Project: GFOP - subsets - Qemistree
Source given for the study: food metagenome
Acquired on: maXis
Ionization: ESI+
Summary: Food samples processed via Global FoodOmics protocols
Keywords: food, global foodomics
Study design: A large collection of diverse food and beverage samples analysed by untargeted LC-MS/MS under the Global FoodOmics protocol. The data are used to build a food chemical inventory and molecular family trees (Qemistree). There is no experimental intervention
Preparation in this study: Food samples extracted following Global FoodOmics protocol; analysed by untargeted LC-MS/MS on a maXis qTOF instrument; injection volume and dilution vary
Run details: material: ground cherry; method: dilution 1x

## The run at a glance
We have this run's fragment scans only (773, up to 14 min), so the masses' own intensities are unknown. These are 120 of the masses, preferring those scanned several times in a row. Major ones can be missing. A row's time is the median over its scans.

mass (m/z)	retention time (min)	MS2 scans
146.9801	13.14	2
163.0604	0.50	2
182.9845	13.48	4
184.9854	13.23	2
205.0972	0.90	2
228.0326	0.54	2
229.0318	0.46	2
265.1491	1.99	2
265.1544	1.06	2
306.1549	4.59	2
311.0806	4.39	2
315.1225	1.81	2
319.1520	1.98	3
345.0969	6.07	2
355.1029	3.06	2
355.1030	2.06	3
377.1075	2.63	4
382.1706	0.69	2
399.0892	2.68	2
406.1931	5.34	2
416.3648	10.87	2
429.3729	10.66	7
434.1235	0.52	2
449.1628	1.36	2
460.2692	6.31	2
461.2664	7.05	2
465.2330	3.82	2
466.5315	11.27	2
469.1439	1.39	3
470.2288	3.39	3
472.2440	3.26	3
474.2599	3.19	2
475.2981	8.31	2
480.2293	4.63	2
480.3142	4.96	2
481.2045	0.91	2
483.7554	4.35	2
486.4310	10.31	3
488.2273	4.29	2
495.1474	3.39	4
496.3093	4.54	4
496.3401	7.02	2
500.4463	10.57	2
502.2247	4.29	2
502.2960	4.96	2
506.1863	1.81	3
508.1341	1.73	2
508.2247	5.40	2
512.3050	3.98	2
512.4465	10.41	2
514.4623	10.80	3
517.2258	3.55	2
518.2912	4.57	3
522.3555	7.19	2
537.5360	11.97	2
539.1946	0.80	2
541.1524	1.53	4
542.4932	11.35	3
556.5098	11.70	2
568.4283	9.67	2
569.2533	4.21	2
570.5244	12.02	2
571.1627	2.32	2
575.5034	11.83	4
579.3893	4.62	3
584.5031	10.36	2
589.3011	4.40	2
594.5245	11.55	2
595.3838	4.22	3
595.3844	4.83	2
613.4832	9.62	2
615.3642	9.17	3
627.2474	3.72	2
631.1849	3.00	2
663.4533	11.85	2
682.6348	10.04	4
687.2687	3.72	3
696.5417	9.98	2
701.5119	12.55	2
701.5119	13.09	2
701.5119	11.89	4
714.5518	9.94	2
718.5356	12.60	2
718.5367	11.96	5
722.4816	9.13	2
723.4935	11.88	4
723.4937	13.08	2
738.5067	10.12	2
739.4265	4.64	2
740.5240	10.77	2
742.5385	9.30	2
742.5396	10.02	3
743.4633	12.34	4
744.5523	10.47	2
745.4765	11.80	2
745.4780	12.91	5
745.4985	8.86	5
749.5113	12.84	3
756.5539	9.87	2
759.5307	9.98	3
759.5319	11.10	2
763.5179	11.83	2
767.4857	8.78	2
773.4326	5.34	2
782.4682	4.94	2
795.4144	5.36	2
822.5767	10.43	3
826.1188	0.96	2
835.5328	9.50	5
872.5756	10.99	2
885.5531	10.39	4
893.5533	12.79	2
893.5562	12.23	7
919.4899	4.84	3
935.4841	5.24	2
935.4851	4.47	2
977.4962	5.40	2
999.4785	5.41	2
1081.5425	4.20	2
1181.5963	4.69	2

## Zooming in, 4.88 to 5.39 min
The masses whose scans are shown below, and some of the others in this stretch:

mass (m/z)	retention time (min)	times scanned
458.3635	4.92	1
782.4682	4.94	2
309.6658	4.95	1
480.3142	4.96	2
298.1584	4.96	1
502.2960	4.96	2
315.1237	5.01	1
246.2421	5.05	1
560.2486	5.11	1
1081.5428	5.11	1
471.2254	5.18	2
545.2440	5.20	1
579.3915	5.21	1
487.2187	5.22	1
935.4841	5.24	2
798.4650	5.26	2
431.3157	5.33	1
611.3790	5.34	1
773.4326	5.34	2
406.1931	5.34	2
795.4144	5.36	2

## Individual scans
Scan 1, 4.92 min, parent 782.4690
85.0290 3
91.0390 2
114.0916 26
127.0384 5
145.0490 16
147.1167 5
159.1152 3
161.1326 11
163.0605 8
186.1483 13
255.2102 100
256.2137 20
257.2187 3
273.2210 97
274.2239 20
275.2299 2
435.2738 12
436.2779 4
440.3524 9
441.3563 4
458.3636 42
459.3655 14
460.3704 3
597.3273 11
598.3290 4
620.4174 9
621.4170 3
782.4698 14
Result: Likely formula C41H67NO13 ([M+H]+, ion C41H68NO13+).
Possible structures for C41H67NO13 [M+H]+ (probability): CC(=O)N1CC(C)CCC12OC1CC3C4CCC5CC(OC6OC(CO)C(OC7OC(CO)C(O)C(O)C7O)C(O)C6O)CCC5(C)C4CCC3(C)C1C2C (in silico) 0.17 | something else 0.83
Annotated peaks: m/z 782.4698 C41H68NO13+ precursor | m/z 620.4174 C35H58NO8+ | m/z 597.3273 C31H49O11+ | m/z 458.3636 C29H48NO3+ | m/z 440.3524 C29H46NO2+ | m/z 435.2738 C25H39O6+ | m/z 273.2210 C19H29O+ | m/z 255.2102 C19H27+ | m/z 186.1483 C10H20NO2+ | m/z 163.0605 C6H11O5+ | m/z 161.1326 C12H17+ | m/z 147.1167 C11H15+ | m/z 145.0490 C6H9O4+ | m/z 127.0384 C6H7O3+ | m/z 114.0916 C6H12NO+

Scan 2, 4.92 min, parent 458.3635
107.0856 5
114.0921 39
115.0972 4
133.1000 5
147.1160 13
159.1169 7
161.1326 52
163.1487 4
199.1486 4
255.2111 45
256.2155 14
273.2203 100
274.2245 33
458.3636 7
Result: Tentatively CC(=O)N1CC(C)CCC12OC1CC3C4CCC5CC(O)CCC5(C)C4CCC3(C)C1C2C (C29H47NO3, [M+H]+). Class: Steroids and steroid derivatives.
Possible structures for C29H47NO3 [M+H]+ (probability): CC(=O)N1CC(C)CCC12OC1CC3C4CCC5CC(O)CCC5(C)C4CCC3(C)C1C2C 0.52 | CC(=O)NCC(C)CCC1=C(C)C2C(CC3C4CCC5CC(O)CCC5(C)C4CCC32C)O1 0.07 | CC(=O)OC1CCC2(C)C(CCC3C2CCC2(C)C3CC3OC4(CCC(C)CN4)C(C)C32)C1 0.06 | something else 0.35
Annotated peaks: m/z 458.3636 C29H48NO3+ precursor | m/z 273.2203 C19H29O+ | m/z 255.2111 C19H27+ | m/z 199.1486 C15H19+ | m/z 163.1487 C12H19+ | m/z 161.1326 C12H17+ | m/z 159.1169 C12H15+ | m/z 147.1160 C11H15+ | m/z 114.0921 C6H12NO+ | m/z 107.0856 C8H11+

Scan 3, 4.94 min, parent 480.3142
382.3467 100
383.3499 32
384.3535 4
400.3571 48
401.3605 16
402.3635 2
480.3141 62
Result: Likely formula C27H45NO4S ([M+H]+, ion C27H46NO4S+).
Annotated peaks: m/z 480.3141 C27H46NO4S+ precursor | m/z 400.3571 C27H46NO+ (SO3 lost) | m/z 382.3467 C27H44N+ (H2O4S lost)

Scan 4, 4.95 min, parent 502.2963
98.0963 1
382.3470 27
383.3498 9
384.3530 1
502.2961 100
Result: Elutes with scan 3, and together they fit one molecule, C27H45NO4S, as [M+H]+ there and [M+Na]+ here. So this ion is probably C27H45NNaO4S+.

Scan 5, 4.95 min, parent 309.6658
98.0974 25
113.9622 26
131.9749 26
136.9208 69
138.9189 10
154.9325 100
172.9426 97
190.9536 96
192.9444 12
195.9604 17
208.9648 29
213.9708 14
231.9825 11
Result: Likely inorganic or metal-containing ion.

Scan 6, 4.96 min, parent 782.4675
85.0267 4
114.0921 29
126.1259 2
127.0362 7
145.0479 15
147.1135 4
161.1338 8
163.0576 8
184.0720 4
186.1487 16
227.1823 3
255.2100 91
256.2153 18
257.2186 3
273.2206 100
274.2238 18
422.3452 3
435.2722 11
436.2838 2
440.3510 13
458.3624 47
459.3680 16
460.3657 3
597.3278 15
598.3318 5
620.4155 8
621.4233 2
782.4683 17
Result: Likely formula C41H67NO13 ([M+H]+, ion C41H68NO13+).
Possible structures for C41H67NO13 [M+H]+ (probability): CC(=O)N1CC(C)CCC12OC1CC3C4CCC5CC(OC6OC(CO)C(OC7OC(CO)C(O)C(O)C7O)C(O)C6O)CCC5(C)C4CCC3(C)C1C2C (in silico) 0.17 | something else 0.83
Annotated peaks: m/z 782.4683 C41H68NO13+ precursor | m/z 620.4155 C35H58NO8+ | m/z 597.3278 C31H49O11+ | m/z 458.3624 C29H48NO3+ | m/z 440.3510 C29H46NO2+ | m/z 435.2722 C25H39O6+ | m/z 273.2206 C19H29O+ | m/z 255.2100 C19H27+ | m/z 186.1487 C10H20NO2+ | m/z 114.0921 C6H12NO+

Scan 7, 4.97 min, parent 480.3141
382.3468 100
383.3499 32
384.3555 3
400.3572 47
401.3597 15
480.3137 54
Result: Likely formula C27H45NO4S ([M+H]+, ion C27H46NO4S+).
Annotated peaks: m/z 480.3137 C27H46NO4S+ precursor | m/z 400.3572 C27H46NO+ (SO3 lost) | m/z 382.3468 C27H44N+ (H2O4S lost)

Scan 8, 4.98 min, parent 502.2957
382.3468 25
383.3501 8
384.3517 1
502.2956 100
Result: Elutes with scan 3, and together they fit one molecule, C27H45NO4S, as [M+H]+ there and [M+Na]+ here. The ion is then C27H45NNaO4S+.

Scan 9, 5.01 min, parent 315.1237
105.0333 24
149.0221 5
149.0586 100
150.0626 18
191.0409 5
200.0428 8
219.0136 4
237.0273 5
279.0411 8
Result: Ion formula probably C18H19O5+. A better scan would help confirm this.
Annotated peaks: m/z 149.0586 C9H9O2+ | m/z 105.0333 C7H5O+

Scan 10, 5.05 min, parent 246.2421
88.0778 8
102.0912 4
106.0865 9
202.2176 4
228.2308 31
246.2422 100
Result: The ion is C14H32NO2+. A better scan would help confirm this.

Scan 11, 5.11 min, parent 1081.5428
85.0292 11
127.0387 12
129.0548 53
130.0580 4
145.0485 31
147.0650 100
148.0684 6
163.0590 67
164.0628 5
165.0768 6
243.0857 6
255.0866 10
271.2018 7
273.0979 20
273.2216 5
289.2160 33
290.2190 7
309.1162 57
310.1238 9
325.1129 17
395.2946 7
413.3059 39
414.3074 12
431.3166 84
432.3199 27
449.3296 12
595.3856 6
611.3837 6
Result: Likely formula C51H84O24 ([M+H]+, ion C51H85O24+). Class: Steroids and steroid derivatives.
Annotated peaks: m/z 595.3856 C33H55O9+ | m/z 431.3166 C27H43O4+ | m/z 413.3059 C27H41O3+ | m/z 395.2946 C27H39O2+ | m/z 325.1129 C12H21O10+ | m/z 289.2160 C19H29O2+ | m/z 273.2216 C19H29O+ | m/z 255.0866 C12H15O6+ | m/z 243.0857 C11H15O6+ | m/z 163.0590 C6H11O5+ | m/z 147.0650 C6H11O4+ | m/z 145.0485 C6H9O4+ | m/z 129.0548 C6H9O3+ | m/z 127.0387 C6H7O3+ | m/z 85.0292 C4H5O2+

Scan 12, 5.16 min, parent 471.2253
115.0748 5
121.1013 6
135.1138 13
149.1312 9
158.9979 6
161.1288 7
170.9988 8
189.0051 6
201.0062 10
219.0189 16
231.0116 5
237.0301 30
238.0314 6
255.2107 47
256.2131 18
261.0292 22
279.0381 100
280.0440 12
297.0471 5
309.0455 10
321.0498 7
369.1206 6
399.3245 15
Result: Low-mass fragments fit 161.1288 C7H17N2O2+, 121.1013 C9H13+.

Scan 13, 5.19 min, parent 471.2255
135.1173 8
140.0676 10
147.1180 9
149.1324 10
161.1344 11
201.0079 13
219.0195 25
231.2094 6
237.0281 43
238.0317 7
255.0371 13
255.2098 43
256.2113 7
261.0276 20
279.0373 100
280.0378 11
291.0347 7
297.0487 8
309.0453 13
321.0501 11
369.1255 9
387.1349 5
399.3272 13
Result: Low-mass fragments fit 149.1324 C11H17+, 135.1173 C10H15+.

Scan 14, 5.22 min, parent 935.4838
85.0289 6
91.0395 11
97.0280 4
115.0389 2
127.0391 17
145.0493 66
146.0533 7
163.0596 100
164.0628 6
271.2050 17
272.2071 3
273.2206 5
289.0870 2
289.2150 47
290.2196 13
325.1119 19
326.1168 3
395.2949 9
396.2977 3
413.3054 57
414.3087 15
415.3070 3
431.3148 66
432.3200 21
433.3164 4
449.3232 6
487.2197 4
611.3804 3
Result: The ion is C45H75O20+. Class: Steroids and steroid derivatives.
Annotated peaks: m/z 431.3148 C27H43O4+ | m/z 413.3054 C27H41O3+ | m/z 395.2949 C27H39O2+ | m/z 325.1119 C12H21O10+ | m/z 289.2150 C19H29O2+ | m/z 273.2206 C19H29O+ | m/z 271.2050 C19H27O+ | m/z 163.0596 C6H11O5+ | m/z 145.0493 C6H9O4+ | m/z 127.0391 C6H7O3+ | m/z 91.0395 C3H7O3+ | m/z 85.0289 C4H5O2+

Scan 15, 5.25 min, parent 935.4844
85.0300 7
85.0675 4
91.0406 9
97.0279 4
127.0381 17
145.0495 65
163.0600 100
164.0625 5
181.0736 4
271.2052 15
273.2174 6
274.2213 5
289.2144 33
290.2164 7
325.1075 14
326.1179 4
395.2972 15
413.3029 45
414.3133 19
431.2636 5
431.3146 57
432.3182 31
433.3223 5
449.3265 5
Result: The ion is C45H75O20+.
Annotated peaks: m/z 449.3265 C27H45O5+ | m/z 431.3146 C27H43O4+ | m/z 431.2636 C22H39O8+ | m/z 414.3133 C27H42O3+• | m/z 325.1075 C19H17O5+ | m/z 271.2052 C19H27O+ | m/z 163.0600 C6H11O5+ | m/z 145.0495 C6H9O4+ | m/z 127.0381 C6H7O3+

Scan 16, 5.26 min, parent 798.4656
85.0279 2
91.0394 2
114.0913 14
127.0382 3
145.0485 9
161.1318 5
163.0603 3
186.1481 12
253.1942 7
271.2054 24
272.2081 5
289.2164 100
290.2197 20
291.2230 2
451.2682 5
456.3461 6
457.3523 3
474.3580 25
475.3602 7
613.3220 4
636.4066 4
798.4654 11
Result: Likely formula C41H67NO14 ([M+H]+, ion C41H68NO14+).
Annotated peaks: m/z 798.4654 C41H68NO14+ precursor | m/z 613.3220 C31H49O12+ | m/z 474.3580 C29H48NO4+ | m/z 456.3461 C29H46NO3+ | m/z 451.2682 C25H39O7+ | m/z 289.2164 C19H29O2+ | m/z 271.2054 C19H27O+ | m/z 253.1942 C19H25+ | m/z 186.1481 C10H20NO2+ | m/z 161.1318 C12H17+ | m/z 145.0485 C6H9O4+ | m/z 114.0913 C6H12NO+

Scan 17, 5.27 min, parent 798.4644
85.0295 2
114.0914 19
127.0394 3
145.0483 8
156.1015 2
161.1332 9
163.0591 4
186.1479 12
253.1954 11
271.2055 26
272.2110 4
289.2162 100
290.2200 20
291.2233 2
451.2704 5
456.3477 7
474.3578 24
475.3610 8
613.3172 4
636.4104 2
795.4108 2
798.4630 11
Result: Likely formula C41H67NO14 ([M+H]+, ion C41H68NO14+).
Annotated peaks: m/z 798.4630 C41H68NO14+ precursor | m/z 474.3578 C29H48NO4+ | m/z 456.3477 C29H46NO3+ | m/z 451.2704 C25H39O7+ | m/z 289.2162 C19H29O2+ | m/z 271.2055 C19H27O+ | m/z 253.1954 C19H25+ | m/z 186.1479 C10H20NO2+ | m/z 163.0591 C6H11O5+ | m/z 161.1332 C12H17+ | m/z 114.0914 C6H12NO+

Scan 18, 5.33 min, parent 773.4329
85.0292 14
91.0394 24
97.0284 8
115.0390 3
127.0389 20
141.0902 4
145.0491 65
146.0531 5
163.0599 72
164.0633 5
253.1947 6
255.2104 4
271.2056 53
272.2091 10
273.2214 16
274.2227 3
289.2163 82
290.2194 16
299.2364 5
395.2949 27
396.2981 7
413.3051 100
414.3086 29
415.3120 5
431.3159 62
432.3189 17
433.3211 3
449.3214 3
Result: The ion is C39H65O15+.
Annotated peaks: m/z 431.3159 C27H43O4+ | m/z 413.3051 C27H41O3+ | m/z 395.2949 C27H39O2+ | m/z 299.2364 C21H31O+ | m/z 289.2163 C19H29O2+ | m/z 273.2214 C19H29O+ | m/z 271.2056 C19H27O+ | m/z 255.2104 C19H27+ | m/z 253.1947 C19H25+ | m/z 163.0599 C6H11O5+ | m/z 145.0491 C6H9O4+ | m/z 127.0389 C6H7O3+ | m/z 97.0284 C5H5O2+ | m/z 91.0394 C3H7O3+ | m/z 85.0292 C4H5O2+

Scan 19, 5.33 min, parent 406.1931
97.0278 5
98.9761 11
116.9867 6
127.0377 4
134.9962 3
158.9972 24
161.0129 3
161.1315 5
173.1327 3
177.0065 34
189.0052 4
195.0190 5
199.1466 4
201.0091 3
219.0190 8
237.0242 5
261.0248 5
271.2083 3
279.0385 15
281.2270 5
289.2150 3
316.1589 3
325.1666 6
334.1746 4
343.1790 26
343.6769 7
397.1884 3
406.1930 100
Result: Low-mass fragments fit 173.1327 C13H17+.

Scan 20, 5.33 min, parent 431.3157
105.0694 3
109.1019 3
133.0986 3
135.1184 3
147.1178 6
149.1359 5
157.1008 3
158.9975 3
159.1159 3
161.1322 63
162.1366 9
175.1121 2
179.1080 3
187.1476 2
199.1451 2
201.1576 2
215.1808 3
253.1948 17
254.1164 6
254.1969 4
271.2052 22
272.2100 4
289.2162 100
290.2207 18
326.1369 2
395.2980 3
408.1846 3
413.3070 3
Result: Likely formula C27H42O4 ([M+H]+, ion C27H43O4+).
Possible structures for C27H42O4 [M+H]+ (probability): 1beta-Hydroxycrabbogenin, C=C1CCC2(OC1)OC1CC3C4CCC5CC(O)CC(O)C5(C)C4CCC3(C)C1C2C 0.13 | something else 0.87
Annotated peaks: m/z 289.2162 C19H29O2+ | m/z 271.2052 C19H27O+ | m/z 253.1948 C19H25+ | m/z 161.1322 C12H17+

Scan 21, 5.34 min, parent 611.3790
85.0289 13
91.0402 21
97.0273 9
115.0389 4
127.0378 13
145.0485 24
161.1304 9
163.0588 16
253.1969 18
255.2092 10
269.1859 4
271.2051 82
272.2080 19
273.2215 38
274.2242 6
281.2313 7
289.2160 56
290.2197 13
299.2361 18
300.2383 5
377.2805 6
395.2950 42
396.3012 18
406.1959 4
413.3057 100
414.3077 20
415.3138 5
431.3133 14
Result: Likely formula C33H54O10 ([M+H]+, ion C33H55O10+).
Annotated peaks: m/z 413.3057 C27H41O3+ | m/z 299.2361 C21H31O+ | m/z 289.2160 C19H29O2+ | m/z 273.2215 C19H29O+ | m/z 271.2051 C19H27O+ | m/z 145.0485 C6H9O4+ | m/z 115.0389 C5H7O3+ | m/z 85.0289 C4H5O2+

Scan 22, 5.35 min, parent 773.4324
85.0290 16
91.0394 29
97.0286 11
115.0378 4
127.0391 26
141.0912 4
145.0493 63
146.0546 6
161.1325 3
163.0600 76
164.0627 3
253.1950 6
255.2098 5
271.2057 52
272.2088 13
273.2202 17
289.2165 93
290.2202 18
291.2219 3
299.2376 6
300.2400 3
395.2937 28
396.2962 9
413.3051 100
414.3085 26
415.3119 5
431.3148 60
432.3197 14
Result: The ion is C39H65O15+.
Annotated peaks: m/z 431.3148 C27H43O4+ | m/z 413.3051 C27H41O3+ | m/z 395.2937 C27H39O2+ | m/z 299.2376 C21H31O+ | m/z 289.2165 C19H29O2+ | m/z 273.2202 C19H29O+ | m/z 271.2057 C19H27O+ | m/z 255.2098 C19H27+ | m/z 253.1950 C19H25+ | m/z 163.0600 C6H11O5+ | m/z 145.0493 C6H9O4+ | m/z 141.0912 C8H13O2+ | m/z 127.0391 C6H7O3+ | m/z 97.0286 C5H5O2+ | m/z 91.0394 C3H7O3+ | m/z 85.0290 C4H5O2+

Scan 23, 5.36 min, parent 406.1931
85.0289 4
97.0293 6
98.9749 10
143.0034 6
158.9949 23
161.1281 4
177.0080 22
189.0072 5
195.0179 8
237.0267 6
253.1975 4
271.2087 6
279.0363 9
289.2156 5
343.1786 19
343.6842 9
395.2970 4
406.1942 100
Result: Low-mass fragments fit 161.1281 C7H17N2O2+, 85.0289 C4H5O2+.

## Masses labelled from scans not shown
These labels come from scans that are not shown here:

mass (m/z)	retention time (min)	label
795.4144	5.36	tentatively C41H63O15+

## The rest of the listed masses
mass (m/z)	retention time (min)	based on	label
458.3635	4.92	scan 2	tentatively CC(=O)N1CC(C)CCC12OC1CC3C4CCC5CC(O)CCC5(C)C4CCC3(C)C1C2C, C29H47NO3 [M+H]+
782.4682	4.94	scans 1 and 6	probably C41H67NO13 [M+H]+
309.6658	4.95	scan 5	probably an inorganic or metal-containing ion
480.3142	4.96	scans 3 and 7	probably C27H45NO4S [M+H]+
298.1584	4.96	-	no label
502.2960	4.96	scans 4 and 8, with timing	probably [M+Na]+ of the molecule that gives 480.3142 (C27H45NO4S)
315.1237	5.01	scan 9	tentatively C18H19O5+
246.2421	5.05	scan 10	probably C14H32NO2+
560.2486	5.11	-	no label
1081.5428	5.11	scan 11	probably C51H84O24 [M+H]+
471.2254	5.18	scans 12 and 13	no label
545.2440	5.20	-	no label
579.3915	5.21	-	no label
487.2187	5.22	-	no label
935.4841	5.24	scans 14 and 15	C45H75O20+
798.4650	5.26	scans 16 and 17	probably C41H67NO14 [M+H]+
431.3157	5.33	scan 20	probably C27H42O4 [M+H]+
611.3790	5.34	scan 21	probably C33H54O10 [M+H]+
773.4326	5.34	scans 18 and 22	C39H65O15+
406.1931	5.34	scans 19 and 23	no label

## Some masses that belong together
- At 4.96 min, 2 masses probably come from one molecule, C27H45NO4S: 480.3142 [M+H]+ and 502.2960 [M+Na]+.